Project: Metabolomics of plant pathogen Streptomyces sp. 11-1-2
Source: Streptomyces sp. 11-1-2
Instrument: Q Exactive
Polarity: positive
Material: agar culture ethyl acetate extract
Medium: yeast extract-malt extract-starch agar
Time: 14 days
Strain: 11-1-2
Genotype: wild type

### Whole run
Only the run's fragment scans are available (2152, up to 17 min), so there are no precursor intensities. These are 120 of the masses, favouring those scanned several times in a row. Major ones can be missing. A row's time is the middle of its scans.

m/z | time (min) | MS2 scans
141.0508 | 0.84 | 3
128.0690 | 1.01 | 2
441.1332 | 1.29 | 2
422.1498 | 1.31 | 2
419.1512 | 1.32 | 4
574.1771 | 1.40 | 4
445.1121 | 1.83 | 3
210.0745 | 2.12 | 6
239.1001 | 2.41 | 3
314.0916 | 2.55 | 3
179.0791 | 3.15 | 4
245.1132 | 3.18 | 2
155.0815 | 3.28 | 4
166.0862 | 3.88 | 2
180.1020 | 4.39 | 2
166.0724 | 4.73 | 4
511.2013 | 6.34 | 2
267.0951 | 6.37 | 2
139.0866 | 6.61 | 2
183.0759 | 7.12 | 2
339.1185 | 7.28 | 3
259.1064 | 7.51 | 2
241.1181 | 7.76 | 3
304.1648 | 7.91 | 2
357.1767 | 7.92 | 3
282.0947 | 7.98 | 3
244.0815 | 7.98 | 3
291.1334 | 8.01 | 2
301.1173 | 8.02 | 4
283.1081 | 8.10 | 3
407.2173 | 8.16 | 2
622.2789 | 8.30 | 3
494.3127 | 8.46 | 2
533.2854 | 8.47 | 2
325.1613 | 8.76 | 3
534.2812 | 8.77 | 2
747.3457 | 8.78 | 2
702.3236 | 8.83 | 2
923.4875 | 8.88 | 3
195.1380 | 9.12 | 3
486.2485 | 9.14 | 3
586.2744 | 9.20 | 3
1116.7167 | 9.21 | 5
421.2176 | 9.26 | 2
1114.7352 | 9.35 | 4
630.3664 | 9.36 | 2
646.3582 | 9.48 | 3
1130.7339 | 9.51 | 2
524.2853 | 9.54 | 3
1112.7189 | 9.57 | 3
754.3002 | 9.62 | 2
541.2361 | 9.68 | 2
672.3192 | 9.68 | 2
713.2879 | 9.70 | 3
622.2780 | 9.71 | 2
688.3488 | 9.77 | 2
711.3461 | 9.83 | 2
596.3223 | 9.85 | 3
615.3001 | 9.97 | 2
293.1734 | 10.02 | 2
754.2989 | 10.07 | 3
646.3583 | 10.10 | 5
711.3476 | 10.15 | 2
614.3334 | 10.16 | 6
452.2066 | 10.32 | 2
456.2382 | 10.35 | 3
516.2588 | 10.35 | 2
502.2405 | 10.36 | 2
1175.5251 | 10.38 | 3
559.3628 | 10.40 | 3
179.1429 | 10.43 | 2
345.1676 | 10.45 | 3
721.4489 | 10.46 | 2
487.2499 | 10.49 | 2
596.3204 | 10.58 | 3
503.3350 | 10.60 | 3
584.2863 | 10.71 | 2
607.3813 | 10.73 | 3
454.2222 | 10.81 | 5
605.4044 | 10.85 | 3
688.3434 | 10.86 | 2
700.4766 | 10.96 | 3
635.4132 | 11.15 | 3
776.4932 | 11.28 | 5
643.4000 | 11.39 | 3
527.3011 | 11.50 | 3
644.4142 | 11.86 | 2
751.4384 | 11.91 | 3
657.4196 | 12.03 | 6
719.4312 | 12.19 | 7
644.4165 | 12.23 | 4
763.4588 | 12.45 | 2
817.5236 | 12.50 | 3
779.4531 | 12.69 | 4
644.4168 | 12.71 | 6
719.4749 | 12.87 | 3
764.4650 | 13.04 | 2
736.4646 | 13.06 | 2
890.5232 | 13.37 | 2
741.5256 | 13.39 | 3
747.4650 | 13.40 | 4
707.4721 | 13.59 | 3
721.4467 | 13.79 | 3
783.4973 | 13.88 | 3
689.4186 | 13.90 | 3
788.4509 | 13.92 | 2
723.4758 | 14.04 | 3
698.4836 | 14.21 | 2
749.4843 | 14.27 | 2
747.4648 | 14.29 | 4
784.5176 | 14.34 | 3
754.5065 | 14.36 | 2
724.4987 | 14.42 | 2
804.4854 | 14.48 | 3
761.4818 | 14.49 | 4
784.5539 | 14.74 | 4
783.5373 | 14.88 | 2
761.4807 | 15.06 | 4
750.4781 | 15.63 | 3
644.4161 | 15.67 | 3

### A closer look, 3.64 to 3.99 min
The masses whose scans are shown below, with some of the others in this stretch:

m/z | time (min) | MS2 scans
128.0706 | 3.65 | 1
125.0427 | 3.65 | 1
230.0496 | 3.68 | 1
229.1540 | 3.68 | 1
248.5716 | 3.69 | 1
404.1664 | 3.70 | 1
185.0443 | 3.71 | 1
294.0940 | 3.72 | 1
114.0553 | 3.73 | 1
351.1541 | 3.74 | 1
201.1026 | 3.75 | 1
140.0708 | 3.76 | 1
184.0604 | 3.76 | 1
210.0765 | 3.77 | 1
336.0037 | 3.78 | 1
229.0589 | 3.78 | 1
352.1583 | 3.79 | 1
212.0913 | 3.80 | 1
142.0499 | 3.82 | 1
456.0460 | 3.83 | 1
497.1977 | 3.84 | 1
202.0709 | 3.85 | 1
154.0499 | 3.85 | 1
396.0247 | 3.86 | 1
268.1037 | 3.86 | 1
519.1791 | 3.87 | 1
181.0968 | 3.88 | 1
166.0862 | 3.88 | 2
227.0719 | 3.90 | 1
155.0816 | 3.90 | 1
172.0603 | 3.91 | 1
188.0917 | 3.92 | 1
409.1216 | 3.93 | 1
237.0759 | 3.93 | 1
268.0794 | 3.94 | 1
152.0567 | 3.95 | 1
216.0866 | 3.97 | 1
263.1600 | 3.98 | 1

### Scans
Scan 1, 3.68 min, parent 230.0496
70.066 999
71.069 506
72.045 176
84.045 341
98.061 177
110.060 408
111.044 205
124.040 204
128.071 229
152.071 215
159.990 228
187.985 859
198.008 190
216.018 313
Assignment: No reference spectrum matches. Formula: undetermined. By mass alone: 152.071 C8H10NO2+, 128.071 C6H10NO2+, 124.040 C6H6NO2+, 111.044 C6H7O2+, 110.060 C6H8NO+, 98.061 C5H8NO+.

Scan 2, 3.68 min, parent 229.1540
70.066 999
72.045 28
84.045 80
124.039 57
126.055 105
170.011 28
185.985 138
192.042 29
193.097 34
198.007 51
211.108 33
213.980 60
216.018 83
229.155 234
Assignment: Composition C11H21N2O3+; not identified further. A better scan would help confirm this.
Assigned peaks:
  70.066 = C4H8N+ (loss of C7H13NO3)
  84.045 = C4H6NO+ (loss of C7H15NO2)
  124.039 = C6H6NO2+
  126.055 = C6H8NO2+ (loss of C5H13NO)
  229.155 = C11H21N2O3+ (precursor)

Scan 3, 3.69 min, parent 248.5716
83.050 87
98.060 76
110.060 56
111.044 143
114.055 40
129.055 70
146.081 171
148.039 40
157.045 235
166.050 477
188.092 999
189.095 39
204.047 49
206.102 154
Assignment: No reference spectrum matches. Formula: undetermined.

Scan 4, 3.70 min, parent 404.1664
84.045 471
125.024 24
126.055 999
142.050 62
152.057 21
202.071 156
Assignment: Best ion formula, uncertain: C16H26N3O9+.
Assigned peaks:
  84.045 = C4H6NO+
  126.055 = C6H8NO2+
  142.050 = C6H8NO3+
  202.071 = C8H12NO5+

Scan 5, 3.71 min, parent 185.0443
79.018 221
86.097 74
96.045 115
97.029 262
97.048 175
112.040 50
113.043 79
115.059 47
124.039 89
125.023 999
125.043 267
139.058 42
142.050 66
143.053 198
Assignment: Likely formula C8H8O5 ([M+H]+, ion C8H9O5+).
Assigned peaks:
  79.018 = C5H3O+ (loss of C3H6O4)
  97.029 = C5H5O2+ (loss of C3H4O3)
  125.023 = C6H5O3+ (loss of C2H4O2)

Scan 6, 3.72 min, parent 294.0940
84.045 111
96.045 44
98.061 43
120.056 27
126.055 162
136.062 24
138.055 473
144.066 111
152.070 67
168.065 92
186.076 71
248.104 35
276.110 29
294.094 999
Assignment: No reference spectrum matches. Formula: undetermined. By mass alone: 168.065 C8H10NO3+, 152.070 C8H10NO2+, 144.066 C6H10NO3+, 138.055 C7H8NO2+, 126.055 C6H8NO2+, 98.061 C5H8NO+, 84.045 C4H6NO+. Commonly read as 84.045 (glutamate or glutamine fragment), though other structures fit.

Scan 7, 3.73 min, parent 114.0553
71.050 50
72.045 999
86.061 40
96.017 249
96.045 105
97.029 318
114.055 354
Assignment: Composition C5H8NO2+; not identified further.
Assigned peaks:
  71.050 = C4H7O+ (loss of HNCO)
  72.045 = C3H6NO+ (loss of C2H2O)
  86.061 = C4H8NO+ (loss of CO)
  96.045 = C5H6NO+ (loss of H2O)
  97.029 = C5H5O2+ (loss of NH3)
  114.055 = C5H8NO2+ (precursor)
Possible structures for C5H7NO2 [M+H]+ (probability):
  4-oxopent-2-enamide, CC(=O)C=CC(N)=O, p=0.20
  3-oxopent-4-enamide, C=CC(=O)CC(N)=O, p=0.07
  5-hydroxy-3,4-dihydro-2H-pyrrole-2-carbaldehyde, O=CC1CCC(O)=N1, p=0.06
  3-methyl-4-oxobut-2-enamide, CC(C=O)=CC(N)=O, p=0.05
  2-hydroxy-2,5-dihydro-1H-pyridin-6-one, O=C1CC=CC(O)N1, p=0.04
  none of these, p=0.58

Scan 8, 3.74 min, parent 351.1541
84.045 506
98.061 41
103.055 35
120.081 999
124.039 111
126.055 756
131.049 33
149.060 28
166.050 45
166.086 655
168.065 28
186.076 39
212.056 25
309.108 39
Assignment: Best ion formula, uncertain: C17H23N2O6+. Class: Carboxylic acids and derivatives.
Assigned peaks:
  84.045 = C4H6NO+
  98.061 = C5H8NO+
  120.081 = C8H10N+
  124.039 = C6H6NO2+
  126.055 = C6H8NO2+
  166.050 = C8H8NO3+ (loss of C9H15NO3)
  166.086 = C9H12NO2+ (loss of C8H11NO4)

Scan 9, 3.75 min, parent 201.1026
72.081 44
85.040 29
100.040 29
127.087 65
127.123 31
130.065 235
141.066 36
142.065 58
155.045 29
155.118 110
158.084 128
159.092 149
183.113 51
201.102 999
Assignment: Tentatively N-(quinolin-4-ylmethyl)acetamide, CC(=O)NCc1ccnc2ccccc12 or a related isomer (C12H12N2O, [M+H]+).
Assigned peaks:
  85.040 = C3H5N2O+ (loss of C9H8)
  130.065 = C9H8N+ (loss of C3H5NO)
  142.065 = C10H8N+ (loss of C2H5NO)
  158.084 = C10H10N2+•
  159.092 = C10H11N2+ (loss of C2H2O)
  201.102 = C12H13N2O+ (precursor)
Possible structures for C12H12N2O [M+H]+ (probability):
  N-(quinolin-4-ylmethyl)acetamide, CC(=O)NCc1ccnc2ccccc12, p=0.35
  none of these, p=0.65

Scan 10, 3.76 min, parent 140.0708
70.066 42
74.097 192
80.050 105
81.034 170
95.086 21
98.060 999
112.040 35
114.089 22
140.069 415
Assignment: Composition C7H10NO2+; not identified further.
Assigned peaks:
  70.066 = C4H8N+ (loss of C3H2O2)
  80.050 = C5H6N+ (loss of C2H4O2)
  81.034 = C5H5O+ (loss of C2H5NO)
  98.060 = C5H8NO+ (loss of C2H2O)

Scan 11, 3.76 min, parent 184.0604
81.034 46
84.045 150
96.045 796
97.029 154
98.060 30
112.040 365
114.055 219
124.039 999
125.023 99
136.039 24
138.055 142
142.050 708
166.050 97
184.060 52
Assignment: Composition C8H10NO4+; not identified further.
Assigned peaks:
  81.034 = C5H5O+ (loss of C3H5NO3)
  84.045 = C4H6NO+ (loss of C4H4O3)
  96.045 = C5H6NO+ (loss of C3H4O3)
  97.029 = C5H5O2+ (loss of C3H5NO2)
  112.040 = C5H6NO2+ (loss of C3H4O2)
  114.055 = C5H8NO2+ (loss of C3H2O2)
  124.039 = C6H6NO2+ (loss of C2H4O2)
  125.023 = C6H5O3+ (loss of C2H5NO)
  138.055 = C7H8NO2+ (loss of CH2O2)
  142.050 = C6H8NO3+ (loss of C2H2O)
  166.050 = C8H8NO3+ (loss of H2O)
  184.060 = C8H10NO4+ (precursor)

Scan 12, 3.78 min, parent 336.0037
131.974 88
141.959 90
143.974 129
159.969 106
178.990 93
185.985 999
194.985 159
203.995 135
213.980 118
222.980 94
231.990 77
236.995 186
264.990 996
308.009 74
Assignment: Probably not a sample metabolite as such: iron adduct ion, FeC12H12N2O6+.

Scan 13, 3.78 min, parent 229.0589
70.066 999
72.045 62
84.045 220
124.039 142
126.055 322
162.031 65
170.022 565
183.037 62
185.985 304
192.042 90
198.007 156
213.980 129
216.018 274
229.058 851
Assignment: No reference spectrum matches. Formula: undetermined. By mass alone: 126.055 C6H8NO2+, 124.039 C6H6NO2+, 84.045 C4H6NO+. Commonly read as 84.045 (glutamate or glutamine fragment), though other structures fit.

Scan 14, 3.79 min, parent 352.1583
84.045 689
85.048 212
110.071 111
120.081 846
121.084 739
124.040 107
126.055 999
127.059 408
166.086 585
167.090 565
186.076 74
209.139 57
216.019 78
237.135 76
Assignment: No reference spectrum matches. Formula: undetermined. By mass alone: 126.055 C6H8NO2+, 124.040 C6H6NO2+, 120.081 C8H10N+, 110.071 C5H8N3+, 84.045 C4H6NO+. Commonly read as 120.081 (phenylalanine immonium), 84.045 (glutamate or glutamine fragment), though other structures fit.

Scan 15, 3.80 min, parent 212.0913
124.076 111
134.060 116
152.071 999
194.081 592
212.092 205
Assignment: Likely formula C10H13NO4 ([M+H]+, ion C10H14NO4+).
Assigned peaks:
  124.076 = C7H10NO+ (loss of C3H4O3)
  134.060 = C8H8NO+ (loss of C2H6O3)
  152.071 = C8H10NO2+ (loss of C2H4O2)
  194.081 = C10H12NO3+ (loss of H2O)
  212.092 = C10H14NO4+ (precursor)
Possible structures for C10H13NO4 [M+H]+ (probability):
  CC(=O)OCc1c(CO)cnc(C)c1O, p=0.08
  CC(=O)OCc1cnc(C)c(O)c1CO (in silico), p=0.03
  none of these, p=0.89

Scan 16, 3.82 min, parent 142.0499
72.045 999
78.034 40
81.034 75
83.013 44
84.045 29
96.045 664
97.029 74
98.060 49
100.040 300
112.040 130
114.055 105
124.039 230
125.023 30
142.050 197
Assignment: Composition C6H8NO3+; not identified further.
Assigned peaks:
  72.045 = C3H6NO+ (loss of C3H2O2)
  78.034 = C5H4N+ (loss of CH2O2 + H2O)
  81.034 = C5H5O+ (loss of CH3NO2)
  83.013 = C4H3O2+ (loss of C2H5NO)
  96.045 = C5H6NO+ (loss of CH2O2)
  97.029 = C5H5O2+ (loss of CH3NO)
  98.060 = C5H8NO+ (loss of CO2)
  100.040 = C4H6NO2+ (loss of C2H2O)
  112.040 = C5H6NO2+ (loss of CH2O)
  114.055 = C5H8NO2+ (loss of CO)
  124.039 = C6H6NO2+ (loss of H2O)
  142.050 = C6H8NO3+ (precursor)

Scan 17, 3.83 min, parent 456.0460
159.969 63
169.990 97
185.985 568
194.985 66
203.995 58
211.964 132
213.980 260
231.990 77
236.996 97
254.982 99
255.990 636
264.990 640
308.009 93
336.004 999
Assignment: Probably not a sample metabolite as such: iron adduct ion, FeC16H20N2O10+.

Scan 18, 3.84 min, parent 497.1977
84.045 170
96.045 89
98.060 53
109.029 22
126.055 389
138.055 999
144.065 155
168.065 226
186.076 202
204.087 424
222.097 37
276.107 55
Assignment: (NAG)(NAM)-None, C19H32N2O13, [M+H]+, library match (level 2). SMILES O=C(C)NC1C(O)OC(CO)C(OC2OC(CO)C(O)C(O)C2NC(C)=O)C1OC(C)C(=O)O. Compound class: Organic oxygen compounds > Organooxygen compounds.
Assigned peaks:
  84.045 = C4H6NO+
  98.060 = C5H8NO+
  126.055 = C6H8NO2+
  138.055 = C7H8NO2+
  144.065 = C6H10NO3+
  168.065 = C8H10NO3+
  186.076 = C8H12NO4+
  204.087 = C8H14NO5+ HexNAc oxonium
  276.107 = C11H18NO7+ (piece *C1C(CO)OC(O)C(NC(C)=O)C1OC(C)C(=O)O)

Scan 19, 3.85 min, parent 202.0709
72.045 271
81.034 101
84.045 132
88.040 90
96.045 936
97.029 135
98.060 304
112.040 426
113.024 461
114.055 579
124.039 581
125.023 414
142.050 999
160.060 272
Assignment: Composition C8H12NO5+; not identified further.
Assigned peaks:
  72.045 = C3H6NO+ (loss of C5H6O4)
  81.034 = C5H5O+ (loss of C3H7NO4)
  84.045 = C4H6NO+ (loss of C4H6O4)
  88.040 = C3H6NO2+ (loss of C5H6O3)
  96.045 = C5H6NO+ (loss of C3H6O4)
  97.029 = C5H5O2+ (loss of C3H7NO3)
  98.060 = C5H8NO+ (loss of C3H4O4)
  112.040 = C5H6NO2+ (loss of C3H6O3)
  113.024 = C5H5O3+ (loss of C3H7NO2)
  114.055 = C5H8NO2+ (loss of C3H4O3)
  124.039 = C6H6NO2+ (loss of C2H6O3)
  125.023 = C6H5O3+ (loss of C2H7NO2)
  142.050 = C6H8NO3+ (loss of C2H4O2)
  160.060 = C6H10NO4+ (loss of C2H2O)
Possible structures (probability):
  CC(=O)NC1C(=O)OC(CO)C(O)C1O as [M+H-H2O]+, p=0.17
  CC(=O)NC1=CC(O)C(CO)OC1=O as [M+H]+, p=0.12
  CC(=O)NC1C2OCC(O2)C2OC12O as [M+H]+, p=0.05
  none of these, p=0.66

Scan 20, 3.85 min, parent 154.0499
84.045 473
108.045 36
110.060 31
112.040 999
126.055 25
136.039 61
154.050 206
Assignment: Composition C7H8NO3+; not identified further.
Assigned peaks:
  84.045 = C4H6NO+ (loss of C3H2O2)
  112.040 = C5H6NO2+ (loss of C2H2O)
  136.039 = C7H6NO2+ (loss of H2O)
  154.050 = C7H8NO3+ (precursor)

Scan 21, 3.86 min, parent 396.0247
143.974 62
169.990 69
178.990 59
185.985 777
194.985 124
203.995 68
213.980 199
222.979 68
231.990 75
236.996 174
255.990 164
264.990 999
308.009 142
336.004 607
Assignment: Probably not a sample metabolite as such: iron adduct ion, FeC14H16N2O8+.

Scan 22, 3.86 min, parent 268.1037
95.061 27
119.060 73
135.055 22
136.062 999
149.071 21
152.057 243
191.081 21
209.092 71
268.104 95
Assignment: [M+H]+ of C10H13N5O4; best candidate, uncertain: Adenosine, Nc1ncnc2c1ncn2C1OC(CO)C(O)C1O. Class: Purine nucleosides.
Assigned peaks:
  119.060 = C7H7N2+ (loss of C3H7N3O4)
  136.062 = C5H6N5+ (loss of C5H8O4)
  152.057 = C5H6N5O+ (loss of C5H8O3)
  268.104 = C10H14N5O4+ (precursor)
Possible structures for C10H13N5O4 [M+H]+ (probability):
  Adenosine, Nc1ncnc2c1ncn2C1OC(CO)C(O)C1O, p=0.66
  none of these, p=0.34

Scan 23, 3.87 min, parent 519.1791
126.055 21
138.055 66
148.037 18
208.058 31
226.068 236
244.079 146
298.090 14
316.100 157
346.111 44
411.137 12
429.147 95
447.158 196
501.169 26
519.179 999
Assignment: Elutes with scan 18, and together they fit one molecule, C19H32N2O13, as [M+H]+ there and [M+Na]+ here. [M+Na]+ of C19H32N2O13, probably (NAG)(NAM)-None, CC(=O)NC1C(OC2C(CO)OC(O)C(NC(C)=O)C2OC(C)C(=O)O)OC(CO)C(O)C1O. Class: Organooxygen compounds.
Assigned peaks:
  126.055 = C6H8NO2+
  138.055 = C7H8NO2+
  148.037 = C6H7NNaO2+
  208.058 = C8H11NNaO4+
  226.068 = C8H13NNaO5+
  244.079 = C8H15NNaO6+
  298.090 = C11H17NNaO7+
  316.100 = C11H19NNaO8+
  346.111 = C12H21NNaO9+ (loss of C7H11NO4)
  429.147 = C16H26N2NaO10+ (loss of C3H6O3)
  447.158 = C16H28N2NaO11+ (loss of C3H4O2)
  501.169 = C19H30N2NaO12+ (loss of H2O)
  519.179 = C19H32N2NaO13+ (precursor)
Possible structures for C19H32N2O13 [M+Na]+ (probability):
  (NAG)(NAM)-None, CC(=O)NC1C(OC2C(CO)OC(O)C(NC(C)=O)C2OC(C)C(=O)O)OC(CO)C(O)C1O, p=0.75
  CC(=O)NC(C=O)C(OC(C)C(=O)O)C(OC1OC(CO)C(O)C(O)C1NC(C)=O)C(O)CO, p=0.10
  beta-MurNAc-(1->4)-GlcpNAc, CC(=O)NC1C(O)OC(CO)C(OC2OC(CO)C(O)C(OC(C)C(=O)O)C2NC(C)=O)C1O, p=0.03
  none of these, p=0.12

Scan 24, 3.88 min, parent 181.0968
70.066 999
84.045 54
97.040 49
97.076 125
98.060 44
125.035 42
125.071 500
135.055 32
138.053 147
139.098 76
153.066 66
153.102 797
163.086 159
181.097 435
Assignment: Composition C9H13N2O2+; not identified further.
Assigned peaks:
  70.066 = C4H8N+ (loss of C5H5NO2)
  84.045 = C4H6NO+ (loss of C5H7NO)
  97.040 = C4H5N2O+ (loss of C5H8O)
  97.076 = C5H9N2+ (loss of C4H4O2)
  98.060 = C5H8NO+ (loss of C4H5NO)
  125.035 = C5H5N2O2+ (loss of C4H8)
  125.071 = C6H9N2O+ (loss of C3H4O)
  153.066 = C7H9N2O2+ (loss of C2H4)
  153.102 = C8H13N2O+ (loss of CO)
  163.086 = C9H11N2O+ (loss of H2O)
  181.097 = C9H13N2O2+ (precursor)
Possible structures (probability):
  O=C1NC(CCO)C(=O)N2CCCC12 as [M+H-H2O]+, p=0.13
  CC=C1NC(=O)C2CCCN2C1=O as [M+H]+, p=0.10
  none of these, p=0.77

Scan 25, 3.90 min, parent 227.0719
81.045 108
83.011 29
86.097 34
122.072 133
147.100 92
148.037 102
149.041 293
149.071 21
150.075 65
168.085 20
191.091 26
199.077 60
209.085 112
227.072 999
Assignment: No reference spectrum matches. Formula: undetermined. Precursor loses CO to 199.077. By mass alone: 122.072 C6H8N3+, 86.097 C5H12N+, 81.045 C4H5N2+.

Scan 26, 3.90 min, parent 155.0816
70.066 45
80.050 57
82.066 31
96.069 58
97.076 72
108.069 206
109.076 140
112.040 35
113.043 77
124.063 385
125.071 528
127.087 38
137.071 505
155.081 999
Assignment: Likely formula C7H10N2O2 ([M+H]+, ion C7H11N2O2+). Class: Diazines.
Assigned peaks:
  70.066 = C4H8N+ (loss of C3H3NO2)
  80.050 = C5H6N+ (loss of C2H5NO2)
  82.066 = C5H8N+ (loss of C2H3NO2)
  97.076 = C5H9N2+ (loss of C2H2O2)
  108.069 = C6H8N2+•
  109.076 = C6H9N2+ (loss of CH2O2)
  112.040 = C5H6NO2+ (loss of C2H5N)
  124.063 = C6H8N2O+•
  125.071 = C6H9N2O+ (loss of CH2O)
  127.087 = C6H11N2O+ (loss of CO)
  137.071 = C7H9N2O+ (loss of H2O)
  155.081 = C7H11N2O2+ (precursor)

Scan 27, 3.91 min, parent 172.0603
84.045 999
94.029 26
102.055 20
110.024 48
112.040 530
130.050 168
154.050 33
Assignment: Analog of N-acetyl-dl-glutamic acid (CC(=O)NC(CCC(=O)O)C(=O)O); mass difference -18.0106, -H2O. That gives C7H10NO4+. The formula is firmer than the structure.
Assigned peaks:
  84.045 = C4H6NO+ (loss of C3H4O3)
  102.055 = C4H8NO2+ (loss of C3H2O2)
  112.040 = C5H6NO2+ (loss of C2H4O2)
  130.050 = C5H8NO3+ (loss of C2H2O)
  154.050 = C7H8NO3+ (loss of H2O)

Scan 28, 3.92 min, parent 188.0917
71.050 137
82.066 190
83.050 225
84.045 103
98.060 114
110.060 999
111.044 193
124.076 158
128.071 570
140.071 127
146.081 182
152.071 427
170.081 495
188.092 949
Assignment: Composition C8H14NO4+; not identified further. Class: Organooxygen compounds.
Assigned peaks:
  71.050 = C4H7O+ (loss of C4H7NO3)
  82.066 = C5H8N+ (loss of C3H6O4)
  83.050 = C5H7O+ (loss of C3H7NO3)
  84.045 = C4H6NO+ (loss of C4H8O3)
  98.060 = C5H8NO+ (loss of C3H6O3)
  110.060 = C6H8NO+ (loss of C2H6O3)
  111.044 = C6H7O2+ (loss of C2H7NO2)
  124.076 = C7H10NO+ (loss of CH2O2 + H2O)
  128.071 = C6H10NO2+ (loss of C2H4O2)
  140.071 = C7H10NO2+ (loss of CH4O2)
  146.081 = C6H12NO3+ (loss of C2H2O)
  152.071 = C8H10NO2+ (loss of 2 H2O)
  170.081 = C8H12NO3+ (loss of H2O)
  188.092 = C8H14NO4+ (precursor)

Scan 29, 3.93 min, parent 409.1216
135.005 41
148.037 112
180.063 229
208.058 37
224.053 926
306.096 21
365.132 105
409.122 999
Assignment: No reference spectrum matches. Formula candidates: C16H22N2NaO9+, score 0.63. If right, neutral C16H22N2O9, [M+Na]+. Assuming C16H22N2NaO9+: peaks explained: 365.132 C15H22N2NaO7+, 224.053 C8H11NNaO5+, 180.063 C7H11NNaO3+, 148.037 C6H7NNaO2+, 135.005 C5H4NaO3+. Precursor loses CO2 to 365.132.

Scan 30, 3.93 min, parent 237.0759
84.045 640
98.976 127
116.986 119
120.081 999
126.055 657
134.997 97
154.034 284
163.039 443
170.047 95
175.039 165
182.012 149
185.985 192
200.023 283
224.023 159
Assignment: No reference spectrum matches. Formula: undetermined. By mass alone: 126.055 C6H8NO2+, 84.045 C4H6NO+. Commonly read as 84.045 (glutamate or glutamine fragment), though other structures fit.

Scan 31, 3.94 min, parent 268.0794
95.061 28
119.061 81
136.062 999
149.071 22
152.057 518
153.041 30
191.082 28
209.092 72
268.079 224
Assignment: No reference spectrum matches. Formula: undetermined. By mass alone: 136.062 C5H6N5+, 119.061 C7H7N2+. Commonly read as 136.062 (protonated adenine), though other structures fit.

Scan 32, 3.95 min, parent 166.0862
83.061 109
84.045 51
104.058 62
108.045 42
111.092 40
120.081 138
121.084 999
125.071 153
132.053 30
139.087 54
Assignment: Likely formula C9H11NO2 ([M+H]+, ion C9H12NO2+). Much of the strong signal is not assigned to this ion.

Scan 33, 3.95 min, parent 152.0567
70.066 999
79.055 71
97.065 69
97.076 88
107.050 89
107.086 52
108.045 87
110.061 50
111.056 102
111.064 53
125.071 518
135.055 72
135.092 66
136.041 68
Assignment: Composition C5H6N5O+; not identified further. A better scan would help confirm this. Much of the strong signal is not assigned to this ion.

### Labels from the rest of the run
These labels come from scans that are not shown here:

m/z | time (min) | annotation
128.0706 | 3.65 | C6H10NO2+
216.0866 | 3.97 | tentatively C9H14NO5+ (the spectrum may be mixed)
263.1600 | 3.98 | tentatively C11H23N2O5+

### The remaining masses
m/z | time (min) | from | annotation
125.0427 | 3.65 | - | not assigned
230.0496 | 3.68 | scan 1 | not assigned
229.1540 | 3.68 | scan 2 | probably C11H21N2O3+
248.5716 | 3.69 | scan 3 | not assigned
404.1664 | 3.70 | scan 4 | tentatively C16H26N3O9+
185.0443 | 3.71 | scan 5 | probably C8H8O5 [M+H]+
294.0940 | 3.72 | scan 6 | not assigned
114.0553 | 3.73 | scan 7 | C5H8NO2+
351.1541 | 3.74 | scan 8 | tentatively C17H23N2O6+
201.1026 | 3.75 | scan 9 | tentatively N-(quinolin-4-ylmethyl)acetamide or an isomer, C12H12N2O [M+H]+
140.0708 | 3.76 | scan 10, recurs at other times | C7H10NO2+ (perhaps background, or a peak's tail)
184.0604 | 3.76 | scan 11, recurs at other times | C8H10NO4+ (perhaps background, or a peak's tail)
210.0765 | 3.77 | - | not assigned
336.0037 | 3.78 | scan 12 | probably an iron adduct ion
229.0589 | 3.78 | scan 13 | not assigned
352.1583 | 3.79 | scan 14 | not assigned
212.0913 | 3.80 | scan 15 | probably C10H13NO4 [M+H]+
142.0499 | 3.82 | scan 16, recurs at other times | C6H8NO3+ (perhaps background, or a peak's tail)
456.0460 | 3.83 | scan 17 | probably an iron adduct ion
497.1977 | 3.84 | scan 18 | putatively (NAG)(NAM)-None, C19H32N2O13 [M+H]+
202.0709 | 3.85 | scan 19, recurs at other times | C8H12NO5+ (perhaps background, or a peak's tail)
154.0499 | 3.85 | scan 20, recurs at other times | C7H8NO3+ (perhaps background, or a peak's tail)
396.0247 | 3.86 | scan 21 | probably an iron adduct ion
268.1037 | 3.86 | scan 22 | tentatively Adenosine, C10H13N5O4 [M+H]+
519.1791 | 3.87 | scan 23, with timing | probably [M+Na]+ of the molecule that gives 497.1977 (putatively (NAG)(NAM)-None)
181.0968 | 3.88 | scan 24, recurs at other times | C9H13N2O2+ (perhaps background, or a peak's tail)
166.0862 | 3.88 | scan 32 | probably C9H11NO2 [M+H]+ (the spectrum may be mixed)
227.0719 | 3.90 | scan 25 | not assigned
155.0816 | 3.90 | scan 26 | probably C7H10N2O2 [M+H]+
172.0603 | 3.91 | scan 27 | C7H10NO4+
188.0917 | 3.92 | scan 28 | C8H14NO4+
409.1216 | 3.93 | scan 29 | not assigned
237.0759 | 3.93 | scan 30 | not assigned
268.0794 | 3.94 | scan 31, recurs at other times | not assigned (perhaps background, or a peak's tail)
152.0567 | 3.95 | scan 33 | probably C5H6N5O+ (the spectrum may be mixed)

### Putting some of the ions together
- At 3.84 min, 2 masses probably come from one molecule, putatively (NAG)(NAM)-None (C19H32N2O13): 497.1977 [M+H]+ and 519.1791 [M+Na]+.